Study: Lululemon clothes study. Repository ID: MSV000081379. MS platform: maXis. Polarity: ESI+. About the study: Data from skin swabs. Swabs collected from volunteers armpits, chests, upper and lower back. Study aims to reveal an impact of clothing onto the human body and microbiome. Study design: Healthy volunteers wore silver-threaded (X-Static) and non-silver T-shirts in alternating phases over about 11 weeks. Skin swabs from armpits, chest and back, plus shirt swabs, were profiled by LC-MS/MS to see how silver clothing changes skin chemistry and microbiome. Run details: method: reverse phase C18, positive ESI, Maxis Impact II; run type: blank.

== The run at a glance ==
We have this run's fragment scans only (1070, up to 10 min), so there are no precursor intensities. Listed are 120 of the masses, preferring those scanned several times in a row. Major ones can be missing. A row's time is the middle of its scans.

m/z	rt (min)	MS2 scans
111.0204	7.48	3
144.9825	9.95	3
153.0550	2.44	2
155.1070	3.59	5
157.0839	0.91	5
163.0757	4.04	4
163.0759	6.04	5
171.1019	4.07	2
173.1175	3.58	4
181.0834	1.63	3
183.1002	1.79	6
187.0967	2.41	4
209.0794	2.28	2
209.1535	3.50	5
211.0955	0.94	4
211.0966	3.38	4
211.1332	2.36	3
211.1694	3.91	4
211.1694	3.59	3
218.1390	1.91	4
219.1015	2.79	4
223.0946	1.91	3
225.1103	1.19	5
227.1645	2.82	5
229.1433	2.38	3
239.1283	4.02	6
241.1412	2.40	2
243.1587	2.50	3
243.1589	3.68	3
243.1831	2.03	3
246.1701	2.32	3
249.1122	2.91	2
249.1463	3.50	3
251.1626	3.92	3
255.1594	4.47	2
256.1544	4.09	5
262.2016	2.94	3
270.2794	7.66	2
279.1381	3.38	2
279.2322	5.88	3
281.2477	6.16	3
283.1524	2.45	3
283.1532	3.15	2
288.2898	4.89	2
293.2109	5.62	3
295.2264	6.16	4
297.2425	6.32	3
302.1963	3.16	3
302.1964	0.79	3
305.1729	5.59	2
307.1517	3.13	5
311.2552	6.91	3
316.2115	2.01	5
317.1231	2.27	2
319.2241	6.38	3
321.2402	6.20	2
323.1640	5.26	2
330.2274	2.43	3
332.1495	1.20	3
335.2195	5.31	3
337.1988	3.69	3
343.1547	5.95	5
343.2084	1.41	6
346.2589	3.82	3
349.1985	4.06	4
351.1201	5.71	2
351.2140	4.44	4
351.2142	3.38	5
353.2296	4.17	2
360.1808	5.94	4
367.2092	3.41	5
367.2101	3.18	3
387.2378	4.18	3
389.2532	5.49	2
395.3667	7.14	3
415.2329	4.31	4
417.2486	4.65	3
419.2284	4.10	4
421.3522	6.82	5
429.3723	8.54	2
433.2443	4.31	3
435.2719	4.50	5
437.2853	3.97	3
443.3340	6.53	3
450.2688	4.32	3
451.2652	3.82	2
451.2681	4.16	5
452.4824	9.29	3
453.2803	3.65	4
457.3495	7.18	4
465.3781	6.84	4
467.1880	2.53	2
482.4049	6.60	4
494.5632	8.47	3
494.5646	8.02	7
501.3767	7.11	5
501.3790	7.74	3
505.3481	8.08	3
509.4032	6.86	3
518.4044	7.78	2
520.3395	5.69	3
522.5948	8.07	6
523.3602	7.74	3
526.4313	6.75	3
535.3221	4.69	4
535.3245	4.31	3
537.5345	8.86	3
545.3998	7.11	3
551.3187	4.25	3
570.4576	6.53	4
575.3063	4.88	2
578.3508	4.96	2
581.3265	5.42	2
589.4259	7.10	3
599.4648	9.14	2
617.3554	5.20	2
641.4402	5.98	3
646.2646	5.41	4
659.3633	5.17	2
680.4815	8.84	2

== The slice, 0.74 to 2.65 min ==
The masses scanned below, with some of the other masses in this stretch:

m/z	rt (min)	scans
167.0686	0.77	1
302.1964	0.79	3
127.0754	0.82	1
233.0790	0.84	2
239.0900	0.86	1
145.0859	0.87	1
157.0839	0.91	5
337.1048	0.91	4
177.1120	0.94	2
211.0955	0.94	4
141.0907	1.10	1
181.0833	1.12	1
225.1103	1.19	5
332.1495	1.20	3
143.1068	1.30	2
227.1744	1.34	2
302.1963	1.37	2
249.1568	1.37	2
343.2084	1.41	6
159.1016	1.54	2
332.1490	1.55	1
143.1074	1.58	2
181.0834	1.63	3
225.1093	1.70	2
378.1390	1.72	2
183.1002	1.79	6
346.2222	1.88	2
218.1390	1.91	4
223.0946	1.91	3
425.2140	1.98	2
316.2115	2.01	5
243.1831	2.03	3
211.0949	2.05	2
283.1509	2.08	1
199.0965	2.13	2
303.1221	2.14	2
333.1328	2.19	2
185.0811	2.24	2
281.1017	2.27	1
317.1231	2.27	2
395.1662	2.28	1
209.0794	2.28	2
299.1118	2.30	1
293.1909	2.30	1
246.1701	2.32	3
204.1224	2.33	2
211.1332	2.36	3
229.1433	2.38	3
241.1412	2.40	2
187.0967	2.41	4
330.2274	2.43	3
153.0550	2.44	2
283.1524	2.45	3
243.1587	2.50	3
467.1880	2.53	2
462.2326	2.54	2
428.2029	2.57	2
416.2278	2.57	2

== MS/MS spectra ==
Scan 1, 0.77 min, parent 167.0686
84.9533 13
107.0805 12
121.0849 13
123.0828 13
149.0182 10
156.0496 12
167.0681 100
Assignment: Ion formula probably C7H12NaO3+. This ion alone may not settle the call.

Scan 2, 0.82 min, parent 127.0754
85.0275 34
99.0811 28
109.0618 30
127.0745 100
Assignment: Likely formula C7H10O2 ([M+H]+, ion C7H11O2+).
Possible structures for C7H10O2 [M+H]+ (probability): hept-6-ene-2,4-dione, C=CCC(=O)CC(C)=O 0.09 | 3,4-Dimethyl-1,2-cyclopentanedione, CC1CC(=O)C(=O)C1C 0.07 | 1-cyclopropyl-3-hydroxy-2-methylprop-2-en-1-one, CC(=CO)C(=O)C1CC1 0.05 | 2,2,4-trimethylfuran-3-one, CC1=COC(C)(C)C1=O 0.05 | something else 0.74
Peak formulas, by exact mass: 85.0275 = C4H5O2+ (loss of C3H6) | 99.0811 = C6H11O+ (loss of CO) | 127.0745 = C7H11O2+ precursor

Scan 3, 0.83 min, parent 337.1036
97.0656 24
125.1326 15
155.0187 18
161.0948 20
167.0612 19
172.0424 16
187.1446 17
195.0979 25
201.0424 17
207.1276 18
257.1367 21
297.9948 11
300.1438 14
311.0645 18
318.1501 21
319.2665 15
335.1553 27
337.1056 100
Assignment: Composition C18H18NaO5+; not identified further. This ion alone may not settle the call. Much of the strong signal is not assigned to this ion.

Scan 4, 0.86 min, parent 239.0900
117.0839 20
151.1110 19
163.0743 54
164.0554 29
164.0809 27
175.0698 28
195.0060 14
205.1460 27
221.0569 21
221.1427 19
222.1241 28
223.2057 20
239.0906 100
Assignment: Ion formula probably C10H16NaO5+. This ion alone may not settle the call. Much of the strong signal is not assigned to this ion.

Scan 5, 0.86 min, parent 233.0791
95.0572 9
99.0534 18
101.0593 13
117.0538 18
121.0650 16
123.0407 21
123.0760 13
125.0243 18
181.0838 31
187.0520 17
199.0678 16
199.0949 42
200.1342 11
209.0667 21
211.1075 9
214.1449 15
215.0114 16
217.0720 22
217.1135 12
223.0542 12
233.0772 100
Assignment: Ion formula probably C11H14NaO4+. This ion alone may not settle the call.

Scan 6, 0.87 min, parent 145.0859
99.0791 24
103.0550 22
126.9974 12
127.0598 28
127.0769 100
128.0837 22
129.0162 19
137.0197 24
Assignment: Likely formula C7H12O3 ([M+H]+, ion C7H13O3+).
Possible structures for C7H12O3 [M+H]+ (probability): 5-Acetylvaleric Acid, CC(=O)CCCCC(=O)O 0.16 | 3-hydroxy-5-propyloxolan-2-one, CCCC1CC(O)C(=O)O1 0.07 | 3-hydroxyhept-3-enoic acid, CCCC=C(O)CC(=O)O 0.04 | something else 0.73
Peak formulas, by exact mass: 99.0791 = C6H11O+ (loss of CH2O2) | 127.0769 = C7H11O2+ (loss of H2O)

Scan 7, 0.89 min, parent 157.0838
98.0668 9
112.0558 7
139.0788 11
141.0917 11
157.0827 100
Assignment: Ion formula probably C6H14NaO3+. A better scan would help confirm this.

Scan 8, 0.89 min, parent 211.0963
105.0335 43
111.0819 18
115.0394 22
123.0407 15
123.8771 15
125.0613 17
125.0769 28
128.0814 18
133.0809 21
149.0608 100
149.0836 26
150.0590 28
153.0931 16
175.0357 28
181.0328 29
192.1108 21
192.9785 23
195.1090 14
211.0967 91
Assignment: Ion formula probably C11H15O4+.

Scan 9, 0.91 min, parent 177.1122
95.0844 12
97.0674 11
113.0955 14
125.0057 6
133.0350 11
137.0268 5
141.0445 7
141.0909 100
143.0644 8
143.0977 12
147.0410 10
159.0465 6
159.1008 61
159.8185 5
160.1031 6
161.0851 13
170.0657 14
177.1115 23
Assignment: Likely formula C8H16O4 ([M+H]+, ion C8H17O4+).
Peak formulas, by exact mass: 95.0844 = C7H11+ | 113.0955 = C7H13O+ (loss of CH2O2 + H2O) | 141.0909 = C8H13O2+ (loss of 2 H2O) | 159.1008 = C8H15O3+ (loss of H2O) | 177.1115 = C8H17O4+ precursor

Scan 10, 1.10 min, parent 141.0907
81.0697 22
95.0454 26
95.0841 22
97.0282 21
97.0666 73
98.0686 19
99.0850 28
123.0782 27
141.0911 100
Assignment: Likely formula C8H12O2 ([M+H]+, ion C8H13O2+).
Possible structures for C8H12O2 [M+H]+ (probability): Dimedone, CC1(C)CC(=O)CC(=O)C1 0.15 | 1-(2-methyl-3,4-dihydro-2H-pyran-3-yl)ethanone, CC(=O)C1CC=COC1C 0.05 | 7a-methyl-2,3,3a,4-tetrahydrofuro[2,3-b]pyran, CC12OC=CCC1CCO2 0.04 | something else 0.76
Peak formulas, by exact mass: 81.0697 = C6H9+ (loss of C2H4O2) | 95.0841 = C7H11+ (loss of CH2O2) | 97.0282 = C5H5O2+ (loss of C3H8) | 97.0666 = C6H9O+ (loss of C2H4O) | 141.0911 = C8H13O2+ precursor

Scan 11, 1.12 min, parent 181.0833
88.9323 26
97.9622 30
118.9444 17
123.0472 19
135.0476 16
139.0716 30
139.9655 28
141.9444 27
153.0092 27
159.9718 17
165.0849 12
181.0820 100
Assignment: Ion formula probably C8H14NaO3+. This ion alone may not settle the call. Much of the strong signal is not assigned to this ion.

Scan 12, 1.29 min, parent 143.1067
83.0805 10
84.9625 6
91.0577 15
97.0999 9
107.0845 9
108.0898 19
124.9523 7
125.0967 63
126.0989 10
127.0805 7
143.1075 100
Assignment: Likely formula C8H14O2 ([M+H]+, ion C8H15O2+).
Possible structures for C8H14O2 [M+H]+ (probability): CCCC1CCCC(=O)O1 0.39 | 4,5,6-trimethyloxan-2-one, CC1CC(=O)OC(C)C1C 0.12 | 4-butyloxolan-2-one, CCCCC1COC(=O)C1 0.06 | gamma-Octanolactone, CCCCC1CCC(=O)O1 0.05 | something else 0.38
Peak formulas, by exact mass: 97.0999 = C7H13+ (loss of CH2O2) | 107.0845 = C8H11+ (loss of 2 H2O) | 125.0967 = C8H13O+ (loss of H2O) | 143.1075 = C8H15O2+ precursor

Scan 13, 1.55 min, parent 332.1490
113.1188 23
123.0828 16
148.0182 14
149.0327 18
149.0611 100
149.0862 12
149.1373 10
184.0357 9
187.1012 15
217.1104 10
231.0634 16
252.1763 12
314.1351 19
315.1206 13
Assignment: Ion formula probably C18H22NO5+.
Peak formulas, by exact mass: 149.0611 = C9H9O2+ (loss of C9H13NO3) | 231.0634 = C13H11O4+ (loss of C5H11NO) | 314.1351 = C18H20NO4+ (loss of H2O) | 315.1206 = C18H19O5+ (loss of NH3)

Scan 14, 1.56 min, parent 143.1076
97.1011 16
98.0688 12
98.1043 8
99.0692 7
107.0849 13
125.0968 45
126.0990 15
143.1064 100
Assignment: Likely formula C8H14O2 ([M+H]+, ion C8H15O2+).
Possible structures for C8H14O2 [M+H]+ (probability): CCCC1CCCC(=O)O1 0.24 | gamma-Octanolactone, CCCCC1CCC(=O)O1 0.12 | something else 0.64
Peak formulas, by exact mass: 97.1011 = C7H13+ (loss of CH2O2) | 107.0849 = C8H11+ (loss of 2 H2O) | 125.0968 = C8H13O+ (loss of H2O) | 143.1064 = C8H15O2+ precursor

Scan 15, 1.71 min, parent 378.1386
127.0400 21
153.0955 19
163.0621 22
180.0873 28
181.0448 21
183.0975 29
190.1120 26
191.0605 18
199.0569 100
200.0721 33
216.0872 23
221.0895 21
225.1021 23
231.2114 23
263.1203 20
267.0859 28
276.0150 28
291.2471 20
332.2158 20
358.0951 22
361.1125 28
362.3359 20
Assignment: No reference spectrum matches. Candidate ion formulas, none certain: C19H19F3N3O2+ 0.23. Neutral losses: NH3 to 361.1125, C6H10O5 to 216.0872.

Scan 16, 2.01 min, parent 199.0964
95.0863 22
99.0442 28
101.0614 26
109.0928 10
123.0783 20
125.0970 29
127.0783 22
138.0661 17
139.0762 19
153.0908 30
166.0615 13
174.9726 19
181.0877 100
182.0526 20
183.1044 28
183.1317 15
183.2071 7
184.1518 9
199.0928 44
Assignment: Composition C10H15O4+; not identified further.
Possible structures for C10H14O4 [M+H]+ (probability): 4,4,7a-trimethyl-4a,5-dihydro-3H-furo[3,4-b]pyran-2,7-dione, CC1(C)CC(=O)OC2(C)C(=O)OCC12 0.11 | Annularin A, CCC(O)c1oc(=O)cc(OC)c1C 0.07 | COC1=CC(=O)C(C)C(C(=O)O)C1C 0.05 | something else 0.77
Peak formulas, by exact mass: 95.0863 = C7H11+ (loss of C3H4O4) | 99.0442 = C5H7O2+ (loss of C5H8O2) | 101.0614 = C5H9O2+ (loss of C5H6O2) | 125.0970 = C8H13O+ (loss of C2H2O3) | 139.0762 = C8H11O2+ (loss of C2H4O2) | 153.0908 = C9H13O2+ (loss of CH2O2) | 181.0877 = C10H13O3+ (loss of H2O)

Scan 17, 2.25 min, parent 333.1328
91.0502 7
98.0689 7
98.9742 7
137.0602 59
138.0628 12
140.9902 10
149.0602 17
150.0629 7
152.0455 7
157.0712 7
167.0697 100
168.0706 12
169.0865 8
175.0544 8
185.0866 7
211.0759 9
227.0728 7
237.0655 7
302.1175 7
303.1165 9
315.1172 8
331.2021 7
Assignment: Composition C18H21O6+; not identified further.
Peak formulas, by exact mass: 137.0602 = C8H9O2+ (loss of C10H12O4) | 149.0602 = C9H9O2+ (loss of C9H12O4) | 167.0697 = C9H11O3+ (loss of C9H10O3) | 169.0865 = C9H13O3+ (loss of C9H8O3) | 211.0759 = C14H11O2+ (loss of C4H10O4) | 227.0728 = C14H11O3+ (loss of C4H10O3)

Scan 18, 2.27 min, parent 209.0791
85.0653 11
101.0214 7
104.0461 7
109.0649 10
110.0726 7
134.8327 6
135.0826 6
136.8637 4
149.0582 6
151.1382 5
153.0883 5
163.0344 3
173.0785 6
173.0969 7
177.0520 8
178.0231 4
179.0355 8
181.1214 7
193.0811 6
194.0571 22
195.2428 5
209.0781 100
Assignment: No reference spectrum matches. Candidate ion formulas, none certain: C11H13O4+ 0.28. Neutral losses: CH4O to 177.0520, C2H4O2 to 149.0582.

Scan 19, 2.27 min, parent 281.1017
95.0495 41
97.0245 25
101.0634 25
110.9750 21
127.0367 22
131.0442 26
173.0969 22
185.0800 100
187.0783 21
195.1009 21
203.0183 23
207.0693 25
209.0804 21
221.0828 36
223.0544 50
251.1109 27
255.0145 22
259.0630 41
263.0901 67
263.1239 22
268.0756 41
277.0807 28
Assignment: Ion formula probably C14H17O6+. Much of the strong signal is not assigned to this ion.

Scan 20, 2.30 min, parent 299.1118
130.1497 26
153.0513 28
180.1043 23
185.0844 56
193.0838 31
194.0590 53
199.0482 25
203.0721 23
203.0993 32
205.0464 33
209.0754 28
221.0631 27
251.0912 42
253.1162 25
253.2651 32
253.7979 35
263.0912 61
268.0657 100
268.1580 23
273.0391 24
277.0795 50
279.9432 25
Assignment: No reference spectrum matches. No formula scored well. Neutral losses: 2 H2O to 263.0912, C6H6 to 221.0631.

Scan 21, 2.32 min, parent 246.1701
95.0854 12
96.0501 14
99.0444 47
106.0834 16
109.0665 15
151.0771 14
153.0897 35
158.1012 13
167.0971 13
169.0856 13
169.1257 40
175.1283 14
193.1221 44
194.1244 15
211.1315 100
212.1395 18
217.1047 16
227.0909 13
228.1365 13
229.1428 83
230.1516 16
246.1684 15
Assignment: Composition C12H24NO4+; not identified further.
Peak formulas, by exact mass: 95.0854 = C7H11+ (loss of C5H13NO4) | 99.0444 = C5H7O2+ (loss of C7H17NO2) | 109.0665 = C7H9O+ | 151.0771 = C9H11O2+ | 153.0897 = C9H13O2+ | 169.0856 = C9H13O3+ | 193.1221 = C12H17O2+ (loss of 2 H2O + NH3) | 211.1315 = C12H19O3+ (loss of H2O + NH3) | 229.1428 = C12H21O4+ (loss of NH3) | 246.1684 = C12H24NO4+ precursor

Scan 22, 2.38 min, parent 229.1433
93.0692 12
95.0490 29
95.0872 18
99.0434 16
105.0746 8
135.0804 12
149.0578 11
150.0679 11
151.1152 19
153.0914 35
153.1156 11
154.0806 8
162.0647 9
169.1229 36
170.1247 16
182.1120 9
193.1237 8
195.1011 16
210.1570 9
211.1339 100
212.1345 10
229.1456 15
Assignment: Composition C12H21O4+; not identified further.
Peak formulas, by exact mass: 93.0692 = C7H9+ (loss of C5H12O4) | 95.0490 = C6H7O+ (loss of C6H14O3) | 95.0872 = C7H11+ (loss of C5H10O4) | 99.0434 = C5H7O2+ (loss of C7H14O2) | 135.0804 = C9H11O+ | 153.0914 = C9H13O2+ (loss of C3H8O2) | 169.1229 = C10H17O2+ (loss of C2H4O2) | 193.1237 = C12H17O2+ (loss of 2 H2O) | 195.1011 = C11H15O3+ | 211.1339 = C12H19O3+ (loss of H2O) | 229.1456 = C12H21O4+ precursor

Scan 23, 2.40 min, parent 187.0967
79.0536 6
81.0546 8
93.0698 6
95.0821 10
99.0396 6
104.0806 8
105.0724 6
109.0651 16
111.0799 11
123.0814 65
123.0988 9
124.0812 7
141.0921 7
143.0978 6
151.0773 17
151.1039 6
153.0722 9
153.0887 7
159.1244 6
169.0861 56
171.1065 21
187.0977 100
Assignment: Likely formula C9H14O4 ([M+H]+, ion C9H15O4+).
Peak formulas, by exact mass: 79.0536 = C6H7+ (loss of C3H8O4) | 93.0698 = C7H9+ (loss of C2H6O4) | 109.0651 = C7H9O+ (loss of C2H6O3) | 111.0799 = C7H11O+ (loss of C2H4O3) | 123.0814 = C8H11O+ (loss of CH2O2 + H2O) | 141.0921 = C8H13O2+ (loss of CH2O2) | 151.0773 = C9H11O2+ (loss of 2 H2O) | 169.0861 = C9H13O3+ (loss of H2O) | 187.0977 = C9H15O4+ precursor

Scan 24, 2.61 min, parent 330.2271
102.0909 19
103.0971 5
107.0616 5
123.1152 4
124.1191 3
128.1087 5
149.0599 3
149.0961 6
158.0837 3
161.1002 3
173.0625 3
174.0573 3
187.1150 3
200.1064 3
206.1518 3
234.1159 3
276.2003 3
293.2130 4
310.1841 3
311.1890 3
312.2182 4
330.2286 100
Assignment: Composition C17H32NO5+; not identified further. A better scan would help confirm this.

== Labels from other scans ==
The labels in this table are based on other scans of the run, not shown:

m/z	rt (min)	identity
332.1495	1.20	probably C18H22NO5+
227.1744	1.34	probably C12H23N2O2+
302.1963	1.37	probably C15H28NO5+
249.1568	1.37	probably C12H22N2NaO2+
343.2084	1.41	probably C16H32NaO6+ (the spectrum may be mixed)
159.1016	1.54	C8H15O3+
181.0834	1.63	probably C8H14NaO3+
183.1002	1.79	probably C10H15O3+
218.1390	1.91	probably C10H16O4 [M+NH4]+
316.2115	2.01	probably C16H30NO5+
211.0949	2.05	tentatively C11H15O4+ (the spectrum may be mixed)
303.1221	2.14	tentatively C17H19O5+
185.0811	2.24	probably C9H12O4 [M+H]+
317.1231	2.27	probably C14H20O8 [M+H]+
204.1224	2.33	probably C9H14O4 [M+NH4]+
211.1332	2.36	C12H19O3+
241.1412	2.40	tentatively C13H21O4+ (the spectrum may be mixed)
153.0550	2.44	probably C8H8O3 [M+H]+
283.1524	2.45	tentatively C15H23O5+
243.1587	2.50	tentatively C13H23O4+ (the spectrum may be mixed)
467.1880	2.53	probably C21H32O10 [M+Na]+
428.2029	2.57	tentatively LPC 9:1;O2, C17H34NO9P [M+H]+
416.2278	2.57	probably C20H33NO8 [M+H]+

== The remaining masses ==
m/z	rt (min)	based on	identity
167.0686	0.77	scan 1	tentatively C7H12NaO3+
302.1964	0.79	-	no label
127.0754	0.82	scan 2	probably C7H10O2 [M+H]+
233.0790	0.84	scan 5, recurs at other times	tentatively C11H14NaO4+ (perhaps background, or a peak's tail)
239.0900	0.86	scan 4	tentatively C10H16NaO5+ (the spectrum may be mixed)
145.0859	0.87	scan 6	probably C7H12O3 [M+H]+
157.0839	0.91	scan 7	tentatively C6H14NaO3+
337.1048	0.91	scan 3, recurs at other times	probably C18H18NaO5+ (the spectrum may be mixed) (perhaps background, or a peak's tail)
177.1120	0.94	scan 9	probably C8H16O4 [M+H]+
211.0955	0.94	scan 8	tentatively C11H15O4+
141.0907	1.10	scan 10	probably C8H12O2 [M+H]+
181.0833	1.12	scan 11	tentatively C8H14NaO3+ (the spectrum may be mixed)
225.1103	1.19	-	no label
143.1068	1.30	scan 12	probably C8H14O2 [M+H]+
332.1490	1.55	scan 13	tentatively C18H22NO5+
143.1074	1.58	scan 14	probably C8H14O2 [M+H]+
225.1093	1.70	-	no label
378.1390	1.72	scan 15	no label
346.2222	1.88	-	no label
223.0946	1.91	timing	probably [M+Na]+ of the molecule that gives 218.1390 (C10H16O4)
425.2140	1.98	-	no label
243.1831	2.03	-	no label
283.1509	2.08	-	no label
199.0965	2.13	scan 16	C10H15O4+
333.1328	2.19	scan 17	C18H21O6+
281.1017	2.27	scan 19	tentatively C14H17O6+ (the spectrum may be mixed)
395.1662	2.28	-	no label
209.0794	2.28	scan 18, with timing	probably [M+Na]+ of the molecule that gives 204.1224 (C9H14O4)
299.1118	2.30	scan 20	no label
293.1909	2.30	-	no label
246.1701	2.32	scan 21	C12H24NO4+
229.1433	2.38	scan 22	C12H21O4+
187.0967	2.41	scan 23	probably C9H14O4 [M+H]+
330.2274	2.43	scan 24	probably C17H32NO5+
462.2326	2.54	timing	probably [M+NH4]+ of the molecule that gives 467.1880 (C21H32O10)

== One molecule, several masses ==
- At 1.91 min, 2 masses probably come from one molecule, C10H16O4: 218.1390 [M+NH4]+ and 223.0946 [M+Na]+.
- At 2.33 min, 2 masses probably come from one molecule, C9H14O4: 204.1224 [M+NH4]+ and 209.0794 [M+Na]+.
- At 2.53 min, 2 masses probably come from one molecule, C21H32O10: 467.1880 [M+Na]+ and 462.2326 [M+NH4]+.